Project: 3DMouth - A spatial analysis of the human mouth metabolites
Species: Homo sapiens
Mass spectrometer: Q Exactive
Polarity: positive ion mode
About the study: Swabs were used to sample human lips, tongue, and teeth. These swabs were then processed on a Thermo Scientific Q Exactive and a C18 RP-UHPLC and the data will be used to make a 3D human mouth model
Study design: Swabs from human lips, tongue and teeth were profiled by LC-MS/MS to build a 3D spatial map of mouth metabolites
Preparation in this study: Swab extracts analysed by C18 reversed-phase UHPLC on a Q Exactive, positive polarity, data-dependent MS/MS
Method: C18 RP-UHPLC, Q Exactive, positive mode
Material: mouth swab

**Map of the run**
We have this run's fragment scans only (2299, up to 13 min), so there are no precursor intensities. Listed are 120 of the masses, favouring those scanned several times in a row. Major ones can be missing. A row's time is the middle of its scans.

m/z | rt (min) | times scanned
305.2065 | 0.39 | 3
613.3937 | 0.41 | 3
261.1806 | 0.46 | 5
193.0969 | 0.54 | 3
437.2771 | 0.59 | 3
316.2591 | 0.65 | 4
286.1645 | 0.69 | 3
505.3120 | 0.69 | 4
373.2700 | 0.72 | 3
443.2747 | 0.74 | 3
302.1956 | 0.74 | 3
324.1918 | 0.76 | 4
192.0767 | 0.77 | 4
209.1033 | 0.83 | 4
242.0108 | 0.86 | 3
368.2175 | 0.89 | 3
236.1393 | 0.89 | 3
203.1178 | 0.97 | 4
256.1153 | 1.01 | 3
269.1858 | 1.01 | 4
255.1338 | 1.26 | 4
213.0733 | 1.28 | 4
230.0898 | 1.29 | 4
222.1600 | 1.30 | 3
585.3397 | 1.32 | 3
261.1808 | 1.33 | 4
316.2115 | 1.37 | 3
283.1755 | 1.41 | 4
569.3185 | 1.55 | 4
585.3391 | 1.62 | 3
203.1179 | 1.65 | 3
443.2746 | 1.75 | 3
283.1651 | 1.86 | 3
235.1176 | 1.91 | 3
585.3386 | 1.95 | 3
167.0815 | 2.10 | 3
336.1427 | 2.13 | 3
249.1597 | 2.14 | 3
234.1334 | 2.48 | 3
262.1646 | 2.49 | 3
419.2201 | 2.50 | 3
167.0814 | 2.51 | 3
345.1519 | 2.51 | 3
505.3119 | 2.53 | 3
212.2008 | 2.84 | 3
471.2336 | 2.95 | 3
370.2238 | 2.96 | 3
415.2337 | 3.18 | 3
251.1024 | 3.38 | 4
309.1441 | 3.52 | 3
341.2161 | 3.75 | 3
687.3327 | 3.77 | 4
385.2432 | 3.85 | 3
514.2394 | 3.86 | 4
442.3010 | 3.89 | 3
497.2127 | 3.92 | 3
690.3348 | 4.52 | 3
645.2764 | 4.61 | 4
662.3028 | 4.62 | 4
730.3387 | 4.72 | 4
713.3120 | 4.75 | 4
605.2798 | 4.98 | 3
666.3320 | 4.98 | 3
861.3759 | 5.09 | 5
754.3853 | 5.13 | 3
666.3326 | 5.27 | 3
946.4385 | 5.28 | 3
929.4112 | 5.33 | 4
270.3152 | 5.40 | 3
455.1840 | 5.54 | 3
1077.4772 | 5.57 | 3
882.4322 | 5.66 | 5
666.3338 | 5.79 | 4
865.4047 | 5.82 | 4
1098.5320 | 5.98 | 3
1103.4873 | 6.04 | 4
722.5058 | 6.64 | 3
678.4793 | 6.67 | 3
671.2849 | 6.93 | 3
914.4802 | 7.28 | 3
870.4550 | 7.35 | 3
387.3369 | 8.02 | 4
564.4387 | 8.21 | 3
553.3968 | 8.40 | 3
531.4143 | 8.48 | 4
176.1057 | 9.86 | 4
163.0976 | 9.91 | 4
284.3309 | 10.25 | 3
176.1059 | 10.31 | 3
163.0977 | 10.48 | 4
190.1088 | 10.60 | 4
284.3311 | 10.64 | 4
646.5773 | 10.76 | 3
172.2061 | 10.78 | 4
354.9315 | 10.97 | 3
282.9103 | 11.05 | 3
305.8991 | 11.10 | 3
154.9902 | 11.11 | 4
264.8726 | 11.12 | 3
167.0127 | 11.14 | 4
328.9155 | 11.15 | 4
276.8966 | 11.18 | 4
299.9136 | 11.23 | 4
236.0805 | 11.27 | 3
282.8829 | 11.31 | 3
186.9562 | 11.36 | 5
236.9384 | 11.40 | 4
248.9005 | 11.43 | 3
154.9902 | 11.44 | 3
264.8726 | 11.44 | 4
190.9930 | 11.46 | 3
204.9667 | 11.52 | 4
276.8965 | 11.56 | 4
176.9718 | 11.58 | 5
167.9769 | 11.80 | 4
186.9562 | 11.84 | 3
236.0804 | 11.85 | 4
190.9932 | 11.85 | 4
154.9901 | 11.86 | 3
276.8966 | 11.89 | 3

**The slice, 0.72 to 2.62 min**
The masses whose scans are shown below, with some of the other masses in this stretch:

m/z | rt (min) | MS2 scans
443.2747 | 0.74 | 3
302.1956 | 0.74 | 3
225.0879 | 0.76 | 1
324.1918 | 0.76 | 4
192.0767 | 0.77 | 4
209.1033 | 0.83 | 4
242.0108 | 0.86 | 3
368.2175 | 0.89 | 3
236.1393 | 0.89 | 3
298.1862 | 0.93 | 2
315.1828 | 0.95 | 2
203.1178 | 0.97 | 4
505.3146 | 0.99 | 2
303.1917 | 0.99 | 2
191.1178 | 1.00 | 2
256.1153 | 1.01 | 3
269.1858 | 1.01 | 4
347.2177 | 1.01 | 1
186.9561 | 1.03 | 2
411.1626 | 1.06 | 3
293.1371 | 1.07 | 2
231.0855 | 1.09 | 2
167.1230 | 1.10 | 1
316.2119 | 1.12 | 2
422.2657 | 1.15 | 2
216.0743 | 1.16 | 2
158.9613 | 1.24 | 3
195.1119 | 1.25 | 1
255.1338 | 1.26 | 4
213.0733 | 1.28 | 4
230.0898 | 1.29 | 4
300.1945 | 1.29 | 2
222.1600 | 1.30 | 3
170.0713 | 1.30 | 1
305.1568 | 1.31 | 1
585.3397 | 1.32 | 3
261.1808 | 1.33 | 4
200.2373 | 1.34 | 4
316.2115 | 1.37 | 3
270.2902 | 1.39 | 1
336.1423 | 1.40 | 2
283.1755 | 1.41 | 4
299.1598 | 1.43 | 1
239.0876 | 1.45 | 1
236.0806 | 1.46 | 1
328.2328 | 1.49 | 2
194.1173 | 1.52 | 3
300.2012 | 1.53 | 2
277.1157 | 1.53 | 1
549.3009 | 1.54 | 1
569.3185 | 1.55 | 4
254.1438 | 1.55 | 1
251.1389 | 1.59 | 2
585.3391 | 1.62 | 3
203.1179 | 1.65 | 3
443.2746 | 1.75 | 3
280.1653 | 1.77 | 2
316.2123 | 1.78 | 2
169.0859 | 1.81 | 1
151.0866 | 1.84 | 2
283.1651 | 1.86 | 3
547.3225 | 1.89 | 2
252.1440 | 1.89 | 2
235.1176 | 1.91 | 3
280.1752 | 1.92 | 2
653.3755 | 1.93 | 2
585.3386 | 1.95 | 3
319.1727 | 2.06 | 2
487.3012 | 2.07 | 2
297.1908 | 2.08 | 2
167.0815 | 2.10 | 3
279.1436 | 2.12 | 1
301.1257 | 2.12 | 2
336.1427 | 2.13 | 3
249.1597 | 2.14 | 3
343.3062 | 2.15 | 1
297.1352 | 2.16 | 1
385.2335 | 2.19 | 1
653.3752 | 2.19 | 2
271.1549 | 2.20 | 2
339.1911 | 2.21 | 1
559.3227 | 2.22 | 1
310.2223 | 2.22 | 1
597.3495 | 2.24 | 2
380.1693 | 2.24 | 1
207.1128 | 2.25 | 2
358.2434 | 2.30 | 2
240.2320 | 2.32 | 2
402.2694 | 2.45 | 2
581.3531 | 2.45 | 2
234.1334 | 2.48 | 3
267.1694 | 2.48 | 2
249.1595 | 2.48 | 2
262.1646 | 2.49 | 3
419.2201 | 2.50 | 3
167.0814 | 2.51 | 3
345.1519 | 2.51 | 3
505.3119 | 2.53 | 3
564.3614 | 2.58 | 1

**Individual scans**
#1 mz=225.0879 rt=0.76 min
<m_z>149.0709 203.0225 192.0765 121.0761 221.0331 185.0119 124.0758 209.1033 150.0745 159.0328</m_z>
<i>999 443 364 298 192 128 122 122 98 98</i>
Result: Likely formula C10H12N2O4 ([M+H]+, ion C10H13N2O4+). Confidence 0.99. Class: Benzene and substituted derivatives.
Fragment ions: 121.0761 C7H9N2+ | 124.0758 C7H10NO+ | 149.0709 C8H9N2O+

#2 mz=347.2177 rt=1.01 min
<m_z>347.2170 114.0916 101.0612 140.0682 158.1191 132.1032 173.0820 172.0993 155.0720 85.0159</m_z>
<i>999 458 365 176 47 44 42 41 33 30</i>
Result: By mass alone: 158.1191 C8H16NO2+, 101.0612 C5H9O2+.

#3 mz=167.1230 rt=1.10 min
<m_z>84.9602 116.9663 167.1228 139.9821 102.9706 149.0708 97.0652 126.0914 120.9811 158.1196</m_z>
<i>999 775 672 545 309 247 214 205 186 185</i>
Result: Unassigned.

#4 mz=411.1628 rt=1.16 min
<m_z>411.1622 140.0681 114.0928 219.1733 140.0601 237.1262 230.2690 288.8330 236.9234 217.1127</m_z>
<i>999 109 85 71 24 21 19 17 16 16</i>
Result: The ion is C18H28NaO9+. Another ion of the same compound would help confirm this.

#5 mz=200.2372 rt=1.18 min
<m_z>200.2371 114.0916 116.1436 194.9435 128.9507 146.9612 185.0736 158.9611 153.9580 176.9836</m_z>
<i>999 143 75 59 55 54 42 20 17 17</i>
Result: Ion formula probably C13H30N+.

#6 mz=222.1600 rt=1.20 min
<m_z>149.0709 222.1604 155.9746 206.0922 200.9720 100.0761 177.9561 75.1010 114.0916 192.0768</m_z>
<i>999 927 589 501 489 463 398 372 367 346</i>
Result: Likely formula C12H19N3O ([M+H]+, ion C12H20N3O+).

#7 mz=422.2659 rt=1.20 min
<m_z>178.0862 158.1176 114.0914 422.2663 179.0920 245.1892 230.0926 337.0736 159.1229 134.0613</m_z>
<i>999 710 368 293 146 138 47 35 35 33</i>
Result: Ion formula probably C22H36N3O5+. Confidence 0.62.
Fragment ions: 114.0914 C6H12NO+ | 158.1176 C8H16NO2+ | 178.0862 C10H12NO2+ | 230.0926 C12H12N3O2+ | 245.1892 C17H25O+ | 422.2663 precursor

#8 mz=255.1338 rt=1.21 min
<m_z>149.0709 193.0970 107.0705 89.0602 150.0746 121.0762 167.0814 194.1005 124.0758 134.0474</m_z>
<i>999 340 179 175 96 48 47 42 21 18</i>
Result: Tentatively Cc1ccc(NC(=O)OCCOCCO)cc1N or a related isomer (C12H18N2O4, [M+H]+). Confidence 0.51. Class: Benzene and substituted derivatives.
Ranked candidates for C12H18N2O4 [M+H]+: Cc1ccc(NC(=O)OCCOCCO)cc1N (39%) | Cc1ccc(N)cc1NC(=O)OCCOCCO (21%) | Cc1c(N)cccc1NC(=O)OCCOCCO (15%) | none of these (25%)
Fragment ions: 89.0602 C4H9O2+ | 107.0705 C4H11O3+ | 121.0762 C7H9N2+ | 149.0709 C8H9N2O+ | 167.0814 C8H11N2O2+ | 193.0970 C10H13N2O2+

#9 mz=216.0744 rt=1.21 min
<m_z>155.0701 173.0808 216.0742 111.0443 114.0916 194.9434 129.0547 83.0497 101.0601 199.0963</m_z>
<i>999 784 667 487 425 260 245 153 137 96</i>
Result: The ion is C9H11N3NaO2+. Another ion of the same compound would help confirm this.

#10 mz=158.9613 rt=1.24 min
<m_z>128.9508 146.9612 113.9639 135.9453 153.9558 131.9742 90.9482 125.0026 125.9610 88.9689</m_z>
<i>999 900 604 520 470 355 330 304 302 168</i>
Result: Likely salt cluster ion. Confidence 0.80.

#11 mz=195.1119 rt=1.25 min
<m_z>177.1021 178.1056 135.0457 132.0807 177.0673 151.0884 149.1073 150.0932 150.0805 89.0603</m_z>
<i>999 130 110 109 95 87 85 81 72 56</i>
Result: Ion formula probably C10H15N2O2+. Another ion of the same compound would help confirm this. Confidence 0.81.
Fragment ions: 132.0807 C9H10N+ | 135.0457 C8H7O2+ | 149.1073 C9H13N2+ | 150.0932 C9H12NO+ | 151.0884 C8H11N2O+ | 177.1021 C10H13N2O+

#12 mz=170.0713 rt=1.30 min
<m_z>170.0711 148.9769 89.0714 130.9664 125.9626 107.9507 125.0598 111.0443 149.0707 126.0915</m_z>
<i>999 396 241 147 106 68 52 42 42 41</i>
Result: By mass alone: 89.0714 C3H9N2O+.

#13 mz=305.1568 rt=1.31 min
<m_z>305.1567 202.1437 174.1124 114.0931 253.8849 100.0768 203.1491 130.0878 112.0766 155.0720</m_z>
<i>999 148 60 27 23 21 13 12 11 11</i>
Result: Ion formula probably C12H26NaO7+. This scan alone may not settle the call.

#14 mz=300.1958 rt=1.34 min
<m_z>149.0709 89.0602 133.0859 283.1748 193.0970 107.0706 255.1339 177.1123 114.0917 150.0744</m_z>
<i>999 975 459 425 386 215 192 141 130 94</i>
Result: By mass alone: 107.0706 C4H11O3+, 89.0602 C4H9O2+.

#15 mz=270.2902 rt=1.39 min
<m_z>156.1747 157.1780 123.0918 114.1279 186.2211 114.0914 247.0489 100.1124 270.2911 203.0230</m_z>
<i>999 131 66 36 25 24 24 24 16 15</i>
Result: Ion formula probably C16H36N3+. Confidence 0.61.
Fragment ions: 156.1747 C10H22N+ | 270.2911 precursor

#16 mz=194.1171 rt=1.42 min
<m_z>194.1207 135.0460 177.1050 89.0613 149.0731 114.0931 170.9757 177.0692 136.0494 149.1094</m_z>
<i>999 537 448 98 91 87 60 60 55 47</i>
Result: By mass alone: 114.0931 C6H12NO+, 89.0613 C4H9O2+.

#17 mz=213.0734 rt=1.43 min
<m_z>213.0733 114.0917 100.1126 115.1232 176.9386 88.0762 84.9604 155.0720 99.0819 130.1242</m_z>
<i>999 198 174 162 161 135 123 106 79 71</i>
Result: By mass alone: 99.0819 C6H11O+.

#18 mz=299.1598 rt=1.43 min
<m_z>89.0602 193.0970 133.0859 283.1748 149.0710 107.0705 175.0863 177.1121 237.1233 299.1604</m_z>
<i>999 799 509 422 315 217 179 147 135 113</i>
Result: By mass alone: 107.0705 C4H11O3+, 89.0602 C4H9O2+. Tentative formulas, best first: C14H23N2O5+, score 0.15.

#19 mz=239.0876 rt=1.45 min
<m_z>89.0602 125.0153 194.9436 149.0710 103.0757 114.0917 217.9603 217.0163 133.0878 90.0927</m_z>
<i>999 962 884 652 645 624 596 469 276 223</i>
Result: By mass alone: 89.0602 C4H9O2+.

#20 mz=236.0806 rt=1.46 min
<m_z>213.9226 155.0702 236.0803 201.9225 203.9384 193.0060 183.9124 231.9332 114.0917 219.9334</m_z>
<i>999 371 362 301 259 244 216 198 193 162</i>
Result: Unassigned.

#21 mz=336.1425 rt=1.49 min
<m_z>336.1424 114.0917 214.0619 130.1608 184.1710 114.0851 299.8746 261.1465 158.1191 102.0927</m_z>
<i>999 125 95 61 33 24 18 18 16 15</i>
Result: Ion formula probably C16H19N5NaO2+. This scan alone may not settle the call. Confidence 0.73.
Fragment ions: 102.0927 C5H12NO+ | 114.0917 C6H12NO+ | 158.1191 C8H16NO2+ | 336.1424 precursor

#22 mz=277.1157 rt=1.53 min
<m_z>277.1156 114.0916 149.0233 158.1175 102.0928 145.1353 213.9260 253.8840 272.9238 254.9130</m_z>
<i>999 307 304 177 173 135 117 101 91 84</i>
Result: Tentatively Cc1ccc(NC(=O)OCCOCCO)cc1N or a related isomer (C12H18N2O4, [M+Na]+). Confidence 0.50. Class: Benzene and substituted derivatives. Another ion of the same compound would help confirm this.
Fragment ions: 102.0928 C5H12NO+ | 114.0916 C6H12NO+ | 149.0233 C8H5O3+ | 158.1175 C8H16NO2+ | 277.1156 precursor

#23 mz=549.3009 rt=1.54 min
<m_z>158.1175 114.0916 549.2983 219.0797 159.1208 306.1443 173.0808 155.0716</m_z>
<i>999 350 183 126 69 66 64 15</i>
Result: Tentative formulas, best first: C29H45N2O6S+, score 0.11.

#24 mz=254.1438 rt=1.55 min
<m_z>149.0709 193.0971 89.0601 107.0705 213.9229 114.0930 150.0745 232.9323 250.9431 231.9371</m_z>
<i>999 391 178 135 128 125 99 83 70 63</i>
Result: By mass alone: 107.0705 C4H11O3+, 89.0601 C4H9O2+.

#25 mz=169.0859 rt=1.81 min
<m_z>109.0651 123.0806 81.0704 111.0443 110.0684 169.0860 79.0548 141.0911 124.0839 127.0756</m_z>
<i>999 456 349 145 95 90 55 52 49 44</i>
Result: Likely formula C9H12O3 ([M+H]+, ion C9H13O3+). Confidence 0.81.
Ranked candidates for C9H12O3 [M+H]+: 3-methyl-2-(3-oxobutyl)-2H-furan-5-one, CC(=O)CCC1OC(=O)C=C1C (13%) | 3,5-dimethyl-5-(2-oxopropyl)furan-2-one, CC(=O)CC1(C)C=C(C)C(=O)O1 (5%) | CC(=O)CCC1=C(C)COC1=O (in silico) (4%) | none of these (78%)
Fragment ions: 79.0548 C6H7+ | 81.0704 C6H9+ | 109.0651 C7H9O+ | 111.0443 C6H7O2+ | 123.0806 C8H11O+ | 127.0756 C7H11O2+ | 141.0911 C8H13O2+ | 169.0860 precursor

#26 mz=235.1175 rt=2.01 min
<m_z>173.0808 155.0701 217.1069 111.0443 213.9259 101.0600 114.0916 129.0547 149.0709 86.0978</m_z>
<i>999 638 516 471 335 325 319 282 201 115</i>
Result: Tentative: Piroximone (C11H11N3O2, [M+NH4]+), c1cc(C(=O)c2[nH]c(=O)[nH]c2CC)ccn1, or a close isomer. (Organic oxygen compounds / Organooxygen compounds).
Fragment ions: 101.0600 C5H9O2+ | 111.0443 C6H7O2+ | 173.0808 C9H9N4+ | 217.1069 C11H13N4O+

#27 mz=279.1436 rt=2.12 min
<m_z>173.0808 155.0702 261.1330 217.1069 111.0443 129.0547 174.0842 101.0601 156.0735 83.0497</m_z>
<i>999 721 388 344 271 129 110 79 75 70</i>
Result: Tentatively O=C(CCCCC(=O)OCCOCCO)OCCO or a related isomer (C12H22O7, [M+H]+). Confidence 0.52. Class: Fatty Acyls.
Ranked candidates for C12H22O7 [M+H]+: O=C(CCCCC(=O)OCCOCCO)OCCO (27%) | 6-[2-[2-(2-hydroxyethoxy)ethoxy]ethoxy]-6-oxohexanoic acid, O=C(O)CCCCC(=O)OCCOCCOCCO (3%) | none of these (70%)
Fragment ions: 83.0497 C5H7O+ | 101.0601 C5H9O2+ | 111.0443 C6H7O2+ | 129.0547 C6H9O3+ | 173.0808 C8H13O4+ | 217.1069 C10H17O5+ | 261.1330 C12H21O6+

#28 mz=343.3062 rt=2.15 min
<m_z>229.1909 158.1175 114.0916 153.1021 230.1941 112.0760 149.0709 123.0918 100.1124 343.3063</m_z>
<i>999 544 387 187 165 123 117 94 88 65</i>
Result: By mass alone: 100.1124 C6H14N+. Tentative formulas, best first: C18H39N4O2+, score 0.15.

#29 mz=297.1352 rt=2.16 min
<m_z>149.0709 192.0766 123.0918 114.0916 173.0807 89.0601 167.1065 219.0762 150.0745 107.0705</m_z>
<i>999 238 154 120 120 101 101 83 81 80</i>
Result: The ion at 149.0709 would be the monomer if this is a proton-bound dimer. By mass alone: 107.0705 C4H11O3+, 89.0601 C4H9O2+.

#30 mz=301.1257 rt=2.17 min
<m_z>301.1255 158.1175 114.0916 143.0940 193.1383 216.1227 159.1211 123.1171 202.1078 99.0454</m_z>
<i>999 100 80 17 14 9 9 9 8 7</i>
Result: Appears at about the same time as scan 27, and together they fit one molecule, C12H22O7, as [M+H]+ there and [M+Na]+ here. The ion is then C12H22NaO7+.

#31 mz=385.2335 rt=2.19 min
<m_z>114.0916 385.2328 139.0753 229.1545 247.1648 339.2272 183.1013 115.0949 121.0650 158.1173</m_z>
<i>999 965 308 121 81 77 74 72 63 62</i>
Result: Likely formula C19H32N2O6 ([M+H]+, ion C19H33N2O6+). This scan alone may not settle the call. Confidence 0.74.
Fragment ions: 114.0916 C6H12NO+ | 121.0650 C8H9O+ | 139.0753 C8H11O2+ | 158.1173 C8H16NO2+ | 183.1013 C10H15O3+ | 229.1545 C11H21N2O3+ | 247.1648 C11H23N2O4+ | 339.2272 C18H31N2O4+ | 385.2328 precursor

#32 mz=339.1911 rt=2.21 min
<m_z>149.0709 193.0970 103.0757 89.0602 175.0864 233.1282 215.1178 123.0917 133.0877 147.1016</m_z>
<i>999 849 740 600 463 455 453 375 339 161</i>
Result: Likely formula C17H26N2O5 ([M+H]+, ion C17H27N2O5+). Confidence 0.76.
Fragment ions: 103.0757 C5H11O2+ | 123.0917 C7H11N2+ | 147.1016 C7H15O3+ | 149.0709 C8H9N2O+ | 175.0864 C10H11N2O+ | 193.0970 C10H13N2O2+ | 233.1282 C13H17N2O2+

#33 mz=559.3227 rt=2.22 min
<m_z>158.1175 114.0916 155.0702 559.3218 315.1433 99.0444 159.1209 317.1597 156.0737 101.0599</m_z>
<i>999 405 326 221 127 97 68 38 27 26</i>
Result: Tentative formulas, best first: C27H47N2O10+, score 0.09.

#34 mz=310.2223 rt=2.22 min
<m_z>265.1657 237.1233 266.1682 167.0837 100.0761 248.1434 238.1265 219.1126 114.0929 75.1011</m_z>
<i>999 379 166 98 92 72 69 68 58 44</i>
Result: Mass differences fit C2H7N to 265.1657. By mass alone: 114.0929 C6H12NO+. Tentative formulas, best first: C14H32NO6+, score 0.33.

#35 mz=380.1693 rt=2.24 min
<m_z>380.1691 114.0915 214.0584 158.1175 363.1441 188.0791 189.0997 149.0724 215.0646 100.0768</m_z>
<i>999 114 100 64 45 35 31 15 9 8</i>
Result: Ion formula probably C18H23N5NaO3+. Confidence 0.67.
Fragment ions: 100.0768 C5H10NO+ | 114.0915 C6H12NO+ | 149.0724 C8H9N2O+ | 158.1175 C8H16NO2+ | 214.0584 C9H9N3NaO2+ | 363.1441 C18H20N4NaO3+ | 380.1691 precursor

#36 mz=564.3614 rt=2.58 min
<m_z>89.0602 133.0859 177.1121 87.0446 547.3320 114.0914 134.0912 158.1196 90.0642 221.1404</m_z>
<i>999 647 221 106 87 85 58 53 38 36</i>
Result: The ion is C24H54NO13+. Confidence 1.00. Class: Organooxygen compounds.
Fragment ions: 87.0446 C4H7O2+ | 89.0602 C4H9O2+ | 133.0859 C6H13O3+ | 177.1121 C8H17O4+ | 547.3320 C24H51O13+

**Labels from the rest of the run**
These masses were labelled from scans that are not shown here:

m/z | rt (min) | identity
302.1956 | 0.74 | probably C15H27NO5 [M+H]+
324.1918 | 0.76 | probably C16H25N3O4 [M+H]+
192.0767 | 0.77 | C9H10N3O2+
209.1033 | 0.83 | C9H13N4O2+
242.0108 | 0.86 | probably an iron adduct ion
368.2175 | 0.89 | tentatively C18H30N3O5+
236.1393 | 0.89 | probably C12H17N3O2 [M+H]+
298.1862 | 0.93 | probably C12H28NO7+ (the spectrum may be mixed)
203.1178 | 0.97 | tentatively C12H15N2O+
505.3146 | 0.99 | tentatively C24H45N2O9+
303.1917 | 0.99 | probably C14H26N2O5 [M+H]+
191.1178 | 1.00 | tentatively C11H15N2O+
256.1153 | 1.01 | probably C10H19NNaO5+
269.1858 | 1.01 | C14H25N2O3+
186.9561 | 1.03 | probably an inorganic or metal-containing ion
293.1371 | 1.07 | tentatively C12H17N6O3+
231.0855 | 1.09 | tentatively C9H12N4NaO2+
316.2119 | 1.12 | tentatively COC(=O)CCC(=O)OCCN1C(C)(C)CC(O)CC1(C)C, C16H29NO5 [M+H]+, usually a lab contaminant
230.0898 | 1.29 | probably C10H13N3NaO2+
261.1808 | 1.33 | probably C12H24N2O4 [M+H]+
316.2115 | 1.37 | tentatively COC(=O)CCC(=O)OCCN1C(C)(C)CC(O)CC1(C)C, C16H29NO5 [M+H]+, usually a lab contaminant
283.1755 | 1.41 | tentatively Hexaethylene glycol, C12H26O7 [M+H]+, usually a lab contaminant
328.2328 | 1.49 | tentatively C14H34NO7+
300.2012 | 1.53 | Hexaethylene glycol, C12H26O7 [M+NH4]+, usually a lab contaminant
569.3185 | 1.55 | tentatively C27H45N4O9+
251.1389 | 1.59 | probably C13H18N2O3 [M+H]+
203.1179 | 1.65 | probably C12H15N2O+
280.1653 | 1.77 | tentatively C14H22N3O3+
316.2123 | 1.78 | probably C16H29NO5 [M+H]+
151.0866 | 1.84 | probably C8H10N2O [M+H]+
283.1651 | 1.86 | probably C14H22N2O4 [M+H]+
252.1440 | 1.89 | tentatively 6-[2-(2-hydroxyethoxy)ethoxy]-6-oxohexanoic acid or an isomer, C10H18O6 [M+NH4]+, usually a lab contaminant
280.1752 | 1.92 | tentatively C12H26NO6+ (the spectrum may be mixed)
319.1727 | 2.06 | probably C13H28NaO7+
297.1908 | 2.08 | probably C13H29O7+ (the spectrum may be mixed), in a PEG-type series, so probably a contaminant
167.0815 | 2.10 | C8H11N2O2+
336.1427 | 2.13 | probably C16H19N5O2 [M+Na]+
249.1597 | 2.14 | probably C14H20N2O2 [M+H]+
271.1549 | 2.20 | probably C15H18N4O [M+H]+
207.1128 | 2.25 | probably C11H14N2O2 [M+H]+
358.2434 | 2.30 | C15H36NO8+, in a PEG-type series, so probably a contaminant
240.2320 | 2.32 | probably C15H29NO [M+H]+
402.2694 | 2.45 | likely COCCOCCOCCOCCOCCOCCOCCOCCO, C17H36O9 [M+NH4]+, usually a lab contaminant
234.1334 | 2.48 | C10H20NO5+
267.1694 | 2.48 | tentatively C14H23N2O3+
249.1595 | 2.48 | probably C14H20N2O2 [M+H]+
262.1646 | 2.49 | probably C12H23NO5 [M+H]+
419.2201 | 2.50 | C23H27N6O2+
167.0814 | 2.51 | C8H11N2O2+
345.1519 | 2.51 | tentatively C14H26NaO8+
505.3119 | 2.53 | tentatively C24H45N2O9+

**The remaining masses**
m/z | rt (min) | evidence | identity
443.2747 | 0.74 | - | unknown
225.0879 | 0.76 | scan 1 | probably C10H12N2O4 [M+H]+
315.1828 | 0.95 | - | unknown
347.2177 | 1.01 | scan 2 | unknown
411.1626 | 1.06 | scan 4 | probably C18H28NaO9+
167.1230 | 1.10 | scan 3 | unknown
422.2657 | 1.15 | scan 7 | tentatively C22H36N3O5+
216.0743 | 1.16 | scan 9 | probably C9H11N3NaO2+
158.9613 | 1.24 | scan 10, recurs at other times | probably a salt cluster ion (perhaps background, or a peak's tail)
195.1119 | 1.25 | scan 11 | tentatively C10H15N2O2+
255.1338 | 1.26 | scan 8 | tentatively Cc1ccc(NC(=O)OCCOCCO)cc1N or an isomer, C12H18N2O4 [M+H]+
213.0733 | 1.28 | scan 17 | unknown
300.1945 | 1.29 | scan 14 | unknown
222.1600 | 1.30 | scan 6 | probably C12H19N3O [M+H]+
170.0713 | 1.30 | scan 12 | unknown
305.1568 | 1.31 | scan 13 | tentatively C12H26NaO7+
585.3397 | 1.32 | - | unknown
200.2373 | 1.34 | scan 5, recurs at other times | tentatively C13H30N+ (perhaps background, or a peak's tail)
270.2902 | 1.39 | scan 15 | tentatively C16H36N3+
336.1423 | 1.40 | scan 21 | tentatively C16H19N5NaO2+
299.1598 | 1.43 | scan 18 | unknown
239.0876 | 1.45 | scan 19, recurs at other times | unknown (perhaps background, or a peak's tail)
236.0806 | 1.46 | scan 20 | unknown
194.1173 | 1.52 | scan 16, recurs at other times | unknown (perhaps background, or a peak's tail)
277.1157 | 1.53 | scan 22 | tentatively Cc1ccc(NC(=O)OCCOCCO)cc1N or an isomer, C12H18N2O4 [M+Na]+
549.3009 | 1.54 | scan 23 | unknown
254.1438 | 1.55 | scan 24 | unknown
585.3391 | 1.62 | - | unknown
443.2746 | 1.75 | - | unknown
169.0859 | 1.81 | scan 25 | probably C9H12O3 [M+H]+
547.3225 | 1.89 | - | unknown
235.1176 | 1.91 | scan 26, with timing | tentatively Piroximone or an isomer, C11H11N3O2 [M+NH4]+, though it may just be [M+H]+ of the molecule that gives 252.1440 (C10H18O6), usually a lab contaminant
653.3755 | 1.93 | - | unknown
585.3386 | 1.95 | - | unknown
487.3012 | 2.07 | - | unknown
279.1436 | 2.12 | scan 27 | tentatively O=C(CCCCC(=O)OCCOCCO)OCCO or an isomer, C12H22O7 [M+H]+, usually a lab contaminant
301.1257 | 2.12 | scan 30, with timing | probably [M+Na]+ of the molecule that gives 279.1436 (tentatively O=C(CCCCC(=O)OCCOCCO)OCCO or an isomer), usually a lab contaminant
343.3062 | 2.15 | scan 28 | unknown
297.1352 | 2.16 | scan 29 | unknown
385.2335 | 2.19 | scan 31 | probably C19H32N2O6 [M+H]+
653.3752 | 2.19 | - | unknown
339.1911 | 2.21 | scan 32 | probably C17H26N2O5 [M+H]+
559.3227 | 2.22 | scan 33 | unknown
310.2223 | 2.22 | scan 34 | unknown
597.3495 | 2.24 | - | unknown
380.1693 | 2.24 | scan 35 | tentatively C18H23N5NaO3+
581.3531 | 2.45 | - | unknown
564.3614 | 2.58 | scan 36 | C24H54NO13+

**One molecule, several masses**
- At 2.12 min, 2 masses probably come from one molecule, tentatively O=C(CCCCC(=O)OCCOCCO)OCCO or an isomer (C12H22O7), usually a lab contaminant: 279.1436 [M+H]+ and 301.1257 [M+Na]+.